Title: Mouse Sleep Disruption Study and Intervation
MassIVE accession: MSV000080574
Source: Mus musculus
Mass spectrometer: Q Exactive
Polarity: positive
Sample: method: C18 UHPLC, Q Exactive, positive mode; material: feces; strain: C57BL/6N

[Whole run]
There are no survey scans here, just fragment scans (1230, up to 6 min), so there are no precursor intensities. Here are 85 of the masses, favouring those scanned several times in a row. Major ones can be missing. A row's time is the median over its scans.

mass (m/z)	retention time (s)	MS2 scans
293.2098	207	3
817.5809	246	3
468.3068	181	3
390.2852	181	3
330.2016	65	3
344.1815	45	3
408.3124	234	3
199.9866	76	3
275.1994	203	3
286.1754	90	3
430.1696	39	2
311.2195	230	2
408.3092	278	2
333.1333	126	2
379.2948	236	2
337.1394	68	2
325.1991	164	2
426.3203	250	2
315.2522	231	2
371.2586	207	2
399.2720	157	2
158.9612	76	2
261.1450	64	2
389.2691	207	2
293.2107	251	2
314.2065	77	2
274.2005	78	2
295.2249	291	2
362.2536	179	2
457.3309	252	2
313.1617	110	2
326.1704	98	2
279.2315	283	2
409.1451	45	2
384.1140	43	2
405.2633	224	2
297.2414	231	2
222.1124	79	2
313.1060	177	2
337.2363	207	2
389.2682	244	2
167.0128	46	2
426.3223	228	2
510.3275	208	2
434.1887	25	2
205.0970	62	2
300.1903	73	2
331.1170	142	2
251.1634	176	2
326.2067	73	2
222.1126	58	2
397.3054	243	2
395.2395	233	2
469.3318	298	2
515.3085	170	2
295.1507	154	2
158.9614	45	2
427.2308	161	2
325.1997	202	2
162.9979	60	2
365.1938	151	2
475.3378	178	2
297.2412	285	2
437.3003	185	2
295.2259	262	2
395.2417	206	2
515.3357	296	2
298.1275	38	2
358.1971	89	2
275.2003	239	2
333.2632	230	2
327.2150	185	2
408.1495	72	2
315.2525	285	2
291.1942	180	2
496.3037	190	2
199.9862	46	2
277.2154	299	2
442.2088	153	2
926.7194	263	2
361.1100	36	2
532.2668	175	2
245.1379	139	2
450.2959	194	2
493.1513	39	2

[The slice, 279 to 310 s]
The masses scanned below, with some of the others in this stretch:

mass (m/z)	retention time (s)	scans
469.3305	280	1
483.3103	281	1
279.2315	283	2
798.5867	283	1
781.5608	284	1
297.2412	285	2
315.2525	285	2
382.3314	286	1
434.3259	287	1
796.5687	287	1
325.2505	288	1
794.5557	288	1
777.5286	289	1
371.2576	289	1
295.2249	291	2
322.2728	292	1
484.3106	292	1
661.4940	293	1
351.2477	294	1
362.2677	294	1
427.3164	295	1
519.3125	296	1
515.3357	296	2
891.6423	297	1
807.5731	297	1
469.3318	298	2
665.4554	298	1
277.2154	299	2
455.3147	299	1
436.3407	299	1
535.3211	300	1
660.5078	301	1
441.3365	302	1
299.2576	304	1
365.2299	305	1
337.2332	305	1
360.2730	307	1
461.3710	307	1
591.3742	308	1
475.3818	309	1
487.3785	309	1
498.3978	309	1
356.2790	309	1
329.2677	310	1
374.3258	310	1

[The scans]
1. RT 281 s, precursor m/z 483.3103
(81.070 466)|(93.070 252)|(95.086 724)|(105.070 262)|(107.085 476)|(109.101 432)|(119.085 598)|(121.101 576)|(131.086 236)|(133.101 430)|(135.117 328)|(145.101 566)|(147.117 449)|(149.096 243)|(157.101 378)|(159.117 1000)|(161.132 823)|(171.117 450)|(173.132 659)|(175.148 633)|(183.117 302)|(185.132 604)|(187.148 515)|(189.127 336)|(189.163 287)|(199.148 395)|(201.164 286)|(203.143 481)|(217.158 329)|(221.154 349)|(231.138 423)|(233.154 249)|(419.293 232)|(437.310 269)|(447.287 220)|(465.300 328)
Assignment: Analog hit: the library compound | C#CCOC(=O)C1(C)CCC2(C)CCC3(C)C(=C2C1)CC(=O)C1C2(C)CCC(OC(C)=O)C(C)(C)C2CCC13C | [M+H]+ | delta -68.0626 | -C5H8. Formula C30H42O5, [M+H]+. The link is tentative.
Annotated peaks: 81.070 C6H9+; 93.070 C7H9+; 95.086 C7H11+; 105.070 C8H9+; 107.085 C8H11+; 109.101 C8H13+; 119.085 C9H11+; 131.086 C10H11+; 133.101 C10H13+; 135.117 C10H15+; 145.101 C11H13+; 147.117 C11H15+; 149.096 C10H13O+; 157.101 C12H13+; 159.117 C12H15+; 161.132 C12H17+; 171.117 C13H15+; 173.132 C13H17+; 175.148 C13H19+; 185.132 C14H17+; 187.148 C14H19+; 189.163 C14H21+; 199.148 C15H19+; 201.164 C15H21+; 203.143 C14H19O+; 217.158 C15H21O+

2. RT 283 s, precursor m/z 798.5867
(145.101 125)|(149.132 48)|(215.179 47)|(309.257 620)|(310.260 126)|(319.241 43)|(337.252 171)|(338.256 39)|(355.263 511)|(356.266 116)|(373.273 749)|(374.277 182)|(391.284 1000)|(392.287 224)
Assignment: [2M+NH4]+ of C24H38O4; probably 12-Ketolithocholic acid, CC(CCC(=O)O)C1CCC2C3CCC4CC(O)CCC4(C)C3CC(=O)C12C or a near isomer. Likely class: Steroids and steroid derivatives. This ion alone may not settle the call.
Annotated peaks: 145.101 C11H13+; 149.132 C11H17+; 215.179 C16H23+; 309.257 C23H33+; 319.241 C24H31+; 337.252 C24H33O+; 355.263 C24H35O2+; 373.273 C24H37O3+; 391.284 C24H39O4+

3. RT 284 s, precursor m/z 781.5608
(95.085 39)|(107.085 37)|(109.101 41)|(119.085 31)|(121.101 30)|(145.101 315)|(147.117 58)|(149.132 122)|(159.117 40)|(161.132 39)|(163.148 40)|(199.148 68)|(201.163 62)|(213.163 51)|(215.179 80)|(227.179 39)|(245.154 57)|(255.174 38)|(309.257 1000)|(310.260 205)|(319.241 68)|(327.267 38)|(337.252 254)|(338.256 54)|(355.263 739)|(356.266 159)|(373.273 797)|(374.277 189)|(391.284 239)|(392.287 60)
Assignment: Appears at about the same time as scan 2, and together they fit one molecule, C24H38O4, as [2M+NH4]+ there and [2M+H]+ here. So this ion is probably C48H77O8+.
Annotated peaks: 109.101 C8H13+; 145.101 C11H13+; 147.117 C11H15+; 149.132 C11H17+; 159.117 C12H15+; 163.148 C12H19+; 199.148 C15H19+; 201.163 C15H21+; 213.163 C16H21+; 215.179 C16H23+; 245.154 C16H21O2+; 309.257 C23H33+; 319.241 C24H31+; 337.252 C24H33O+; 355.263 C24H35O2+; 373.273 C24H37O3+; 391.284 C24H39O4+

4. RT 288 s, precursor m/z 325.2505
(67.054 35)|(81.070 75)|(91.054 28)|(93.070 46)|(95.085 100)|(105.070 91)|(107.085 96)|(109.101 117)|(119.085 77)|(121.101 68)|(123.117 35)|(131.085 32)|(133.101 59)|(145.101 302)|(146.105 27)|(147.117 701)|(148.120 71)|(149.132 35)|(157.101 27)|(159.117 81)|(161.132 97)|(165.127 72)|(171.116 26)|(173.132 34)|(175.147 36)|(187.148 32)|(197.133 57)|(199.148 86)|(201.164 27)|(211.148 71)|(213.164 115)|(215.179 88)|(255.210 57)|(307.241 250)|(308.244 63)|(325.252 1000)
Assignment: The ion is C23H33O+.
Annotated peaks: 67.054 C5H7+; 81.070 C6H9+; 93.070 C7H9+; 95.085 C7H11+; 105.070 C8H9+; 107.085 C8H11+; 109.101 C8H13+; 119.085 C9H11+; 123.117 C9H15+; 131.085 C10H11+; 133.101 C10H13+; 145.101 C11H13+; 147.117 C11H15+; 149.132 C11H17+; 159.117 C12H15+; 161.132 C12H17+; 165.127 C11H17O+; 173.132 C13H17+; 175.147 C13H19+; 187.148 C14H19+; 197.133 C15H17+; 199.148 C15H19+; 211.148 C16H19+; 213.164 C16H21+; 215.179 C16H23+; 255.210 C19H27+ (loss of C4H6O); 307.241 C23H31+ (loss of H2O); 325.252 C23H33O+ precursor

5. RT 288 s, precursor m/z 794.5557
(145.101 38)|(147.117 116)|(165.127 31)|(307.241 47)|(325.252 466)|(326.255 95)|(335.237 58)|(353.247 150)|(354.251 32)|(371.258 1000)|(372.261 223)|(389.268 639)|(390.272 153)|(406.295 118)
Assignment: The ion is C48H76NO8+. This ion alone may not settle the call.
Annotated peaks: 147.117 C11H15+; 307.241 C23H31+; 325.252 C23H33O+; 335.237 C24H31O+; 353.247 C24H33O2+; 371.258 C24H35O3+; 389.268 C24H37O4+; 406.295 C24H40NO4+

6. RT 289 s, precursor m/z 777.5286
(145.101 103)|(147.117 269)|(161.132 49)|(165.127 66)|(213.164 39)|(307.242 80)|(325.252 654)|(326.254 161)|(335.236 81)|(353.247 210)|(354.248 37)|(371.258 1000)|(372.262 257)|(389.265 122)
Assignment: The ion is C48H73O8+. Likely class: Steroids and steroid derivatives.
Annotated peaks: 145.101 C11H13+; 147.117 C11H15+; 161.132 C12H17+; 165.127 C11H17O+; 307.242 C23H31+; 325.252 C23H33O+; 335.236 C24H31O+; 353.247 C24H33O2+; 371.258 C24H35O3+

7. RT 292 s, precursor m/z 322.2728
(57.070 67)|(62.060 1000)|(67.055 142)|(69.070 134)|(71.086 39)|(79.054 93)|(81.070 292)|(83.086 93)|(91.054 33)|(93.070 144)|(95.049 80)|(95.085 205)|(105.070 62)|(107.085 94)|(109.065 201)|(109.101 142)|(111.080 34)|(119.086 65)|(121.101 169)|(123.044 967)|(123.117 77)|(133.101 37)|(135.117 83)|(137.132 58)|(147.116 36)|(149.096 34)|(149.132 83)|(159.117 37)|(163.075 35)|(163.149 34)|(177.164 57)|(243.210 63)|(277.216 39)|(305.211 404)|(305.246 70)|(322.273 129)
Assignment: N-acylethanolamine; NAE 18:3; C20H35NO2; [M+H]+.
Annotated peaks: 57.070 C4H9+; 62.060 C2H8NO+; 67.055 C5H7+; 69.070 C5H9+; 79.054 C6H7+; 81.070 C6H9+; 83.086 C6H11+; 93.070 C7H9+; 95.049 C6H7O+; 95.085 C7H11+; 105.070 C8H9+; 107.085 C8H11+; 109.065 C7H9O+; 109.101 C8H13+; 119.086 C9H11+; 123.044 C7H7O2+; 123.117 C9H15+; 135.117 C10H15+; 137.132 C10H17+; 149.132 C11H17+; 177.164 C13H21+; 243.210 C18H27+; 305.246 C20H33O2+ (loss of NH3); 322.273 C20H36NO2+ precursor

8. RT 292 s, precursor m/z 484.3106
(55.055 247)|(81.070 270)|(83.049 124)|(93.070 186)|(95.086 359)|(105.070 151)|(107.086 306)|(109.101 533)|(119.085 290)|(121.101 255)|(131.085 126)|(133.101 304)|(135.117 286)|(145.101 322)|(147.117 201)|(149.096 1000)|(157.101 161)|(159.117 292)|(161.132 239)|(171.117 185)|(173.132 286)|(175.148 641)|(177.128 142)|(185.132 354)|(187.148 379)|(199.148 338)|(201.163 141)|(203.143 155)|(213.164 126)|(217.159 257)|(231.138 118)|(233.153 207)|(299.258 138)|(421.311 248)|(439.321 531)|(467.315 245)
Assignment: Candidate ion formulas, none certain: C22H46NO10+ 0.62. If right, neutral C22H42O10, [M+NH4]+. If C22H46NO10+: fragment formulas: 299.258 C18H35O3+, 233.153 C15H21O2+, 231.138 C15H19O2+, 217.159 C15H21O+, 213.164 C16H21+, 203.143 C14H19O+, 201.163 C15H21+, 199.148 C15H19+, 187.148 C14H19+, 185.132 C14H17+, 177.128 C12H17O+, 175.148 C13H19+, 173.132 C13H17+, 171.117 C13H15+, 161.132 C12H17+, 159.117 C12H15+, 157.101 C12H13+, 149.096 C10H13O+, 147.117 C11H15+, 145.101 C11H13+, 135.117 C10H15+, 133.101 C10H13+, 131.085 C10H11+, 119.085 C9H11+, 109.101 C8H13+, 107.086 C8H11+, 105.070 C8H9+, 95.086 C7H11+, 93.070 C7H9+, 83.049 C5H7O+, 81.070 C6H9+, 55.055 C4H7+.

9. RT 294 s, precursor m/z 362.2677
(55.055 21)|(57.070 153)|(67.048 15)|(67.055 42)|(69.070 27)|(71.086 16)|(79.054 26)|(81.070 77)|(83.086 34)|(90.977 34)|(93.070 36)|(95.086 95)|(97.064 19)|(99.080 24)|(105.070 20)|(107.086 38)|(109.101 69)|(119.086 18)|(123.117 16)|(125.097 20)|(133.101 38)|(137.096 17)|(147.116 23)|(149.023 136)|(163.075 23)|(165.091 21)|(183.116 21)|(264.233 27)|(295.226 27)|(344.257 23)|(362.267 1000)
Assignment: Best ion formula, uncertain: C22H36NO3+.
Annotated peaks: 55.055 C4H7+; 57.070 C4H9+; 67.055 C5H7+; 69.070 C5H9+; 71.086 C5H11+; 79.054 C6H7+; 81.070 C6H9+; 83.086 C6H11+; 93.070 C7H9+; 95.086 C7H11+; 97.064 C6H9O+; 99.080 C6H11O+; 105.070 C8H9+; 107.086 C8H11+; 109.101 C8H13+; 119.086 C9H11+; 123.117 C9H15+; 125.097 C8H13O+; 133.101 C10H13+; 137.096 C9H13O+; 147.116 C11H15+; 149.023 C8H5O3+; 163.075 C10H11O2+; 165.091 C10H13O2+; 183.116 C14H15+; 264.233 C17H30NO+ (loss of C5H6O2); 295.226 C18H31O3+ (loss of C4H5N); 344.257 C22H34NO2+ (loss of H2O); 362.267 C22H36NO3+ precursor

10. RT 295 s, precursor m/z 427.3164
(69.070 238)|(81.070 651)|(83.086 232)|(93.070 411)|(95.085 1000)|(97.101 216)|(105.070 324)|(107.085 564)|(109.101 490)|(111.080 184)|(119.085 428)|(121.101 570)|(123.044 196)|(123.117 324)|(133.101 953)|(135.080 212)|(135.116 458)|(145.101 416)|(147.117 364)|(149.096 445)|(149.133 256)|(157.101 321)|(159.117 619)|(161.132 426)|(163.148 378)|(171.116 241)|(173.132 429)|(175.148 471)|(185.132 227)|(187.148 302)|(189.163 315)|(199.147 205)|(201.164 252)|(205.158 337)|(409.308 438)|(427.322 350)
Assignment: Candidate ion formulas, none certain: C23H43N2O5+ 0.66; C26H44NaO3+ 0.33. If right, neutral C23H42N2O5, [M+H]+. If C23H43N2O5+: fragment formulas: 205.158 C14H21O+, 201.164 C15H21+, 199.147 C15H19+, 189.163 C14H21+, 187.148 C14H19+, 185.132 C14H17+, 175.148 C13H19+, 173.132 C13H17+, 171.116 C13H15+, 163.148 C12H19+, 161.132 C12H17+, 159.117 C12H15+, 157.101 C12H13+, 149.133 C11H17+, 149.096 C10H13O+, 147.117 C11H15+, 145.101 C11H13+, 135.116 C10H15+, 135.080 C9H11O+, 133.101 C10H13+, 123.117 C9H15+, 123.044 C7H7O2+, 119.085 C9H11+, 111.080 C7H11O+, 109.101 C8H13+, 107.085 C8H11+, 105.070 C8H9+, 97.101 C7H13+, 95.085 C7H11+, 93.070 C7H9+, 83.086 C6H11+, 81.070 C6H9+, 69.070 C5H9+.

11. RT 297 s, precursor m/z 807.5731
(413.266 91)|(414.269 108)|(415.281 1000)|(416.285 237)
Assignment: The ion is C48H80NaO8+. Likely class: Steroids and steroid derivatives.
Annotated peaks: 413.266 C24H38NaO4+; 415.281 C24H40NaO4+

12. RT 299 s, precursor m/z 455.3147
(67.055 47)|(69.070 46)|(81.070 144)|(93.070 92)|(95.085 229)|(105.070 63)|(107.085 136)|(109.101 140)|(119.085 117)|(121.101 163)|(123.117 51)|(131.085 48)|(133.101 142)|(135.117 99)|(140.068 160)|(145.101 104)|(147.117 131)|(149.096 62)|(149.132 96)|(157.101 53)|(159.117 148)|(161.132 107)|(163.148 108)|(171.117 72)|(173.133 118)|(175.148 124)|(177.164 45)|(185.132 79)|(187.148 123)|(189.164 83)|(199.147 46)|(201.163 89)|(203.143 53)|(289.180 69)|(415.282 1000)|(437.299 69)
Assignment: The ion is C29H43O4+.
Annotated peaks: 67.055 C5H7+; 69.070 C5H9+; 81.070 C6H9+; 93.070 C7H9+; 95.085 C7H11+; 105.070 C8H9+; 107.085 C8H11+; 109.101 C8H13+; 119.085 C9H11+; 123.117 C9H15+; 131.085 C10H11+; 133.101 C10H13+; 135.117 C10H15+; 145.101 C11H13+; 147.117 C11H15+; 149.096 C10H13O+; 149.132 C11H17+; 157.101 C12H13+; 159.117 C12H15+; 161.132 C12H17+; 163.148 C12H19+; 171.117 C13H15+; 173.133 C13H17+; 175.148 C13H19+; 177.164 C13H21+; 185.132 C14H17+; 187.148 C14H19+; 189.164 C14H21+; 199.147 C15H19+; 201.163 C15H21+; 203.143 C14H19O+; 289.180 C18H25O3+; 415.282 C26H39O4+ (loss of C3H4)

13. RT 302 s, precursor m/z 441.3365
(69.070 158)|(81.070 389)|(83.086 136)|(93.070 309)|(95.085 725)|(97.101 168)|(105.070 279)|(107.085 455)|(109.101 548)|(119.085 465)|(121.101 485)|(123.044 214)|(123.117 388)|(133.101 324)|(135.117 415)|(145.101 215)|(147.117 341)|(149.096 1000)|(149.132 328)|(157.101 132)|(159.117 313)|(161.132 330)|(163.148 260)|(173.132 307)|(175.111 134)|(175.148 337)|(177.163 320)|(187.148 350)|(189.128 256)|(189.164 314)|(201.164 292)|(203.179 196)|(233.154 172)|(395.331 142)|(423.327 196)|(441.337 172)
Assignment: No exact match. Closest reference: Obeticholic acid, CCC1C(O)C2C3CCC(C(C)CCC(=O)O)C3(C)CCC2C2(C)CCC(O)CC12 ([M+H-2H2O]+ 385.3101), shifted by +56.0262 (+C3H4O). That gives C29H45O3+. Treat the relationship as a lead only.
Annotated peaks: 81.070 C6H9+; 83.086 C6H11+; 93.070 C7H9+; 95.085 C7H11+; 97.101 C7H13+; 105.070 C8H9+; 107.085 C8H11+; 109.101 C8H13+; 119.085 C9H11+; 123.117 C9H15+; 133.101 C10H13+; 135.117 C10H15+; 145.101 C11H13+; 147.117 C11H15+; 149.096 C10H13O+; 149.132 C11H17+; 159.117 C12H15+; 161.132 C12H17+; 163.148 C12H19+; 173.132 C13H17+; 175.111 C12H15O+; 175.148 C13H19+; 177.163 C13H21+; 187.148 C14H19+; 189.128 C13H17O+; 189.164 C14H21+; 201.164 C15H21+; 203.179 C15H23+; 233.154 C15H21O2+; 441.337 C29H45O3+ precursor

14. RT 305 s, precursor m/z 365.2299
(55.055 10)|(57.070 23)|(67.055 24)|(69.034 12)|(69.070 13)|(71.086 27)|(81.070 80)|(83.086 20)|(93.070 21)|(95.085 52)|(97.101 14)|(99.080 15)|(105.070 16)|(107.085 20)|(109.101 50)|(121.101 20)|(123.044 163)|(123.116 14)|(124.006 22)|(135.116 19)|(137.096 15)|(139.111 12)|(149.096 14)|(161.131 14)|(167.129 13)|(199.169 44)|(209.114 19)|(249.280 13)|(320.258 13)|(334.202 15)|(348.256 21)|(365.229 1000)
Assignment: The ion is C19H34NaO5+. This ion alone may not settle the call.
Annotated peaks: 55.055 C4H7+; 57.070 C4H9+; 67.055 C5H7+; 69.034 C4H5O+; 69.070 C5H9+; 71.086 C5H11+; 81.070 C6H9+; 83.086 C6H11+; 93.070 C7H9+; 95.085 C7H11+; 97.101 C7H13+; 99.080 C6H11O+; 105.070 C8H9+; 107.085 C8H11+; 109.101 C8H13+; 123.044 C7H7O2+; 123.116 C9H15+; 135.116 C10H15+; 137.096 C9H13O+; 139.111 C9H15O+; 149.096 C10H13O+; 199.169 C12H23O2+; 209.114 C10H18NaO3+; 365.229 C19H34NaO5+ precursor

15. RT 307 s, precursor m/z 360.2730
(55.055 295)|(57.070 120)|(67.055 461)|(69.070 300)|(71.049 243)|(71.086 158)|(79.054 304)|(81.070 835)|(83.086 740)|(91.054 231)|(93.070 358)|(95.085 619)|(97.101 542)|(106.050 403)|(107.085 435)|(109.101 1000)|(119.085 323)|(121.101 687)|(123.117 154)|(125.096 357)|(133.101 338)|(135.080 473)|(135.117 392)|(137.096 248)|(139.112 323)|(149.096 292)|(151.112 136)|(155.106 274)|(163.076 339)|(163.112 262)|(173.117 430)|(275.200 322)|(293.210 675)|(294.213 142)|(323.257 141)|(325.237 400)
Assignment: The ion is C19H38NO5+. Likely class: Fatty Acyls.
Annotated peaks: 55.055 C4H7+; 57.070 C4H9+; 67.055 C5H7+; 69.070 C5H9+; 71.049 C4H7O+; 71.086 C5H11+; 79.054 C6H7+; 81.070 C6H9+; 83.086 C6H11+; 91.054 C7H7+; 93.070 C7H9+; 95.085 C7H11+; 97.101 C7H13+; 107.085 C8H11+; 109.101 C8H13+; 119.085 C9H11+; 123.117 C9H15+; 125.096 C8H13O+; 133.101 C10H13+; 135.080 C9H11O+; 135.117 C10H15+; 137.096 C9H13O+; 139.112 C9H15O+; 149.096 C10H13O+; 151.112 C10H15O+; 155.106 C9H15O2+; 163.076 C10H11O2+; 163.112 C11H15O+; 173.117 C9H17O3+; 275.200 C18H27O2+; 293.210 C18H29O3+; 325.237 C19H33O4+ (loss of H2O + NH3)

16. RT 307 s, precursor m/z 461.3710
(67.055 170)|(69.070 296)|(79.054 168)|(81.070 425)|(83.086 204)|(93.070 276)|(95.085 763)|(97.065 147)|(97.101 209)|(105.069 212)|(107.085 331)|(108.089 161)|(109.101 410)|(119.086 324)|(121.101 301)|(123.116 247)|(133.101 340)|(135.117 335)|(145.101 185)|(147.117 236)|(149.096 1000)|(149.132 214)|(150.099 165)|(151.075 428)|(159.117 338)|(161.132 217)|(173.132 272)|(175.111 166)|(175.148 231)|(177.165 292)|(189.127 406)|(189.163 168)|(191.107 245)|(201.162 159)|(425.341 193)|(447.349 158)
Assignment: By mass alone: 173.132 C13H17+, 161.132 C12H17+, 159.117 C12H15+, 149.132 C11H17+, 147.117 C11H15+, 145.101 C11H13+, 135.117 C10H15+, 133.101 C10H13+, 123.116 C9H15+, 119.086 C9H11+, 109.101 C8H13+, 107.085 C8H11+, 105.069 C8H9+, 97.101 C7H13+, 95.085 C7H11+, 93.070 C7H9+, 83.086 C6H11+, 81.070 C6H9+, 79.054 C6H7+, 69.070 C5H9+, 67.055 C5H7+. Candidate ion formulas, none certain: C28H49N2O3+ 0.29.

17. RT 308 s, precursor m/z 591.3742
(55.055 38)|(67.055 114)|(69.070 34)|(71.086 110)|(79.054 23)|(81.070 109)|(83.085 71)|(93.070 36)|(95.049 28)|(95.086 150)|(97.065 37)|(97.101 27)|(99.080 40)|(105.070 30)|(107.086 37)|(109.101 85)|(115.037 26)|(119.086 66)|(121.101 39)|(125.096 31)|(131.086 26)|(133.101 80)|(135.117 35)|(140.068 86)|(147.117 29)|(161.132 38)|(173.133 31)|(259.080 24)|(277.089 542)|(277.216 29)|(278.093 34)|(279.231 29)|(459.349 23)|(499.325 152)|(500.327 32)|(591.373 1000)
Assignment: By mass alone: 173.133 C13H17+, 161.132 C12H17+, 147.117 C11H15+, 135.117 C10H15+, 133.101 C10H13+, 119.086 C9H11+, 109.101 C8H13+, 107.086 C8H11+, 105.070 C8H9+, 97.101 C7H13+, 95.086 C7H11+, 93.070 C7H9+, 83.085 C6H11+, 81.070 C6H9+, 71.086 C5H11+, 69.070 C5H9+, 67.055 C5H7+, 55.055 C4H7+. Candidate ion formulas, none certain: C31H51N4O7+ 0.10.

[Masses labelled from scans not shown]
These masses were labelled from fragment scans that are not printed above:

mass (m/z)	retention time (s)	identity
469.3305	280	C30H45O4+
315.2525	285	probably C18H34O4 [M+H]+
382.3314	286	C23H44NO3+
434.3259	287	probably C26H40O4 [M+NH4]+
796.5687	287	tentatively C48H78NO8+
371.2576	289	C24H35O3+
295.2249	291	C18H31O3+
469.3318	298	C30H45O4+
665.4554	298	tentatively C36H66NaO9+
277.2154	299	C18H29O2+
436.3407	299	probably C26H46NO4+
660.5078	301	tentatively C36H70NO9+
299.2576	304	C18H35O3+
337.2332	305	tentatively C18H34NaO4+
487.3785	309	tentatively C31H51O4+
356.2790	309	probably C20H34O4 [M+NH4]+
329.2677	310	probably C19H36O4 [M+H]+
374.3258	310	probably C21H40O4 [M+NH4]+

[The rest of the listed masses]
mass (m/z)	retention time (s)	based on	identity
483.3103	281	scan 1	probably C30H42O5 [M+H]+
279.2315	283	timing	probably [M+H-2H2O]+ of the molecule that gives 315.2525 (C18H34O4)
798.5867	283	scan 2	likely 12-Ketolithocholic acid or an isomer, C24H38O4 [2M+NH4]+
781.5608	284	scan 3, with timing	probably [2M+H]+ of the molecule that gives 798.5867 (likely 12-Ketolithocholic acid or an isomer)
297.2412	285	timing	probably [M+H-H2O]+ of the molecule that gives 315.2525 (C18H34O4)
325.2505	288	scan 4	C23H33O+
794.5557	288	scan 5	probably C48H76NO8+
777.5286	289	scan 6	C48H73O8+
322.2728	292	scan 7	NAE 18:3, C20H35NO2 [M+H]+
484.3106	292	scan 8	no label
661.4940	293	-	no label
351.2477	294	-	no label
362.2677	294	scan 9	tentatively C22H36NO3+
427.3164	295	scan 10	no label
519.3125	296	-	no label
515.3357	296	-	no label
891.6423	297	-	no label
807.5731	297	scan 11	C48H80NaO8+
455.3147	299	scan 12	C29H43O4+
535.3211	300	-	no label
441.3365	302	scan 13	C29H45O3+
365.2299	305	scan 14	probably C19H34NaO5+
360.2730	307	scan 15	C19H38NO5+
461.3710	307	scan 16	no label
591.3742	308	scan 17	no label
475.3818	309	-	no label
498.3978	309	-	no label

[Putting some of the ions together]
- At 283 s, 2 masses probably come from one molecule, likely 12-Ketolithocholic acid or an isomer (C24H38O4): 798.5867 [2M+NH4]+ and 781.5608 [2M+H]+.
- At 285 s, 3 masses probably come from one molecule, C18H34O4: 315.2525 [M+H]+, 297.2412 [M+H-H2O]+ and 279.2315 [M+H-2H2O]+.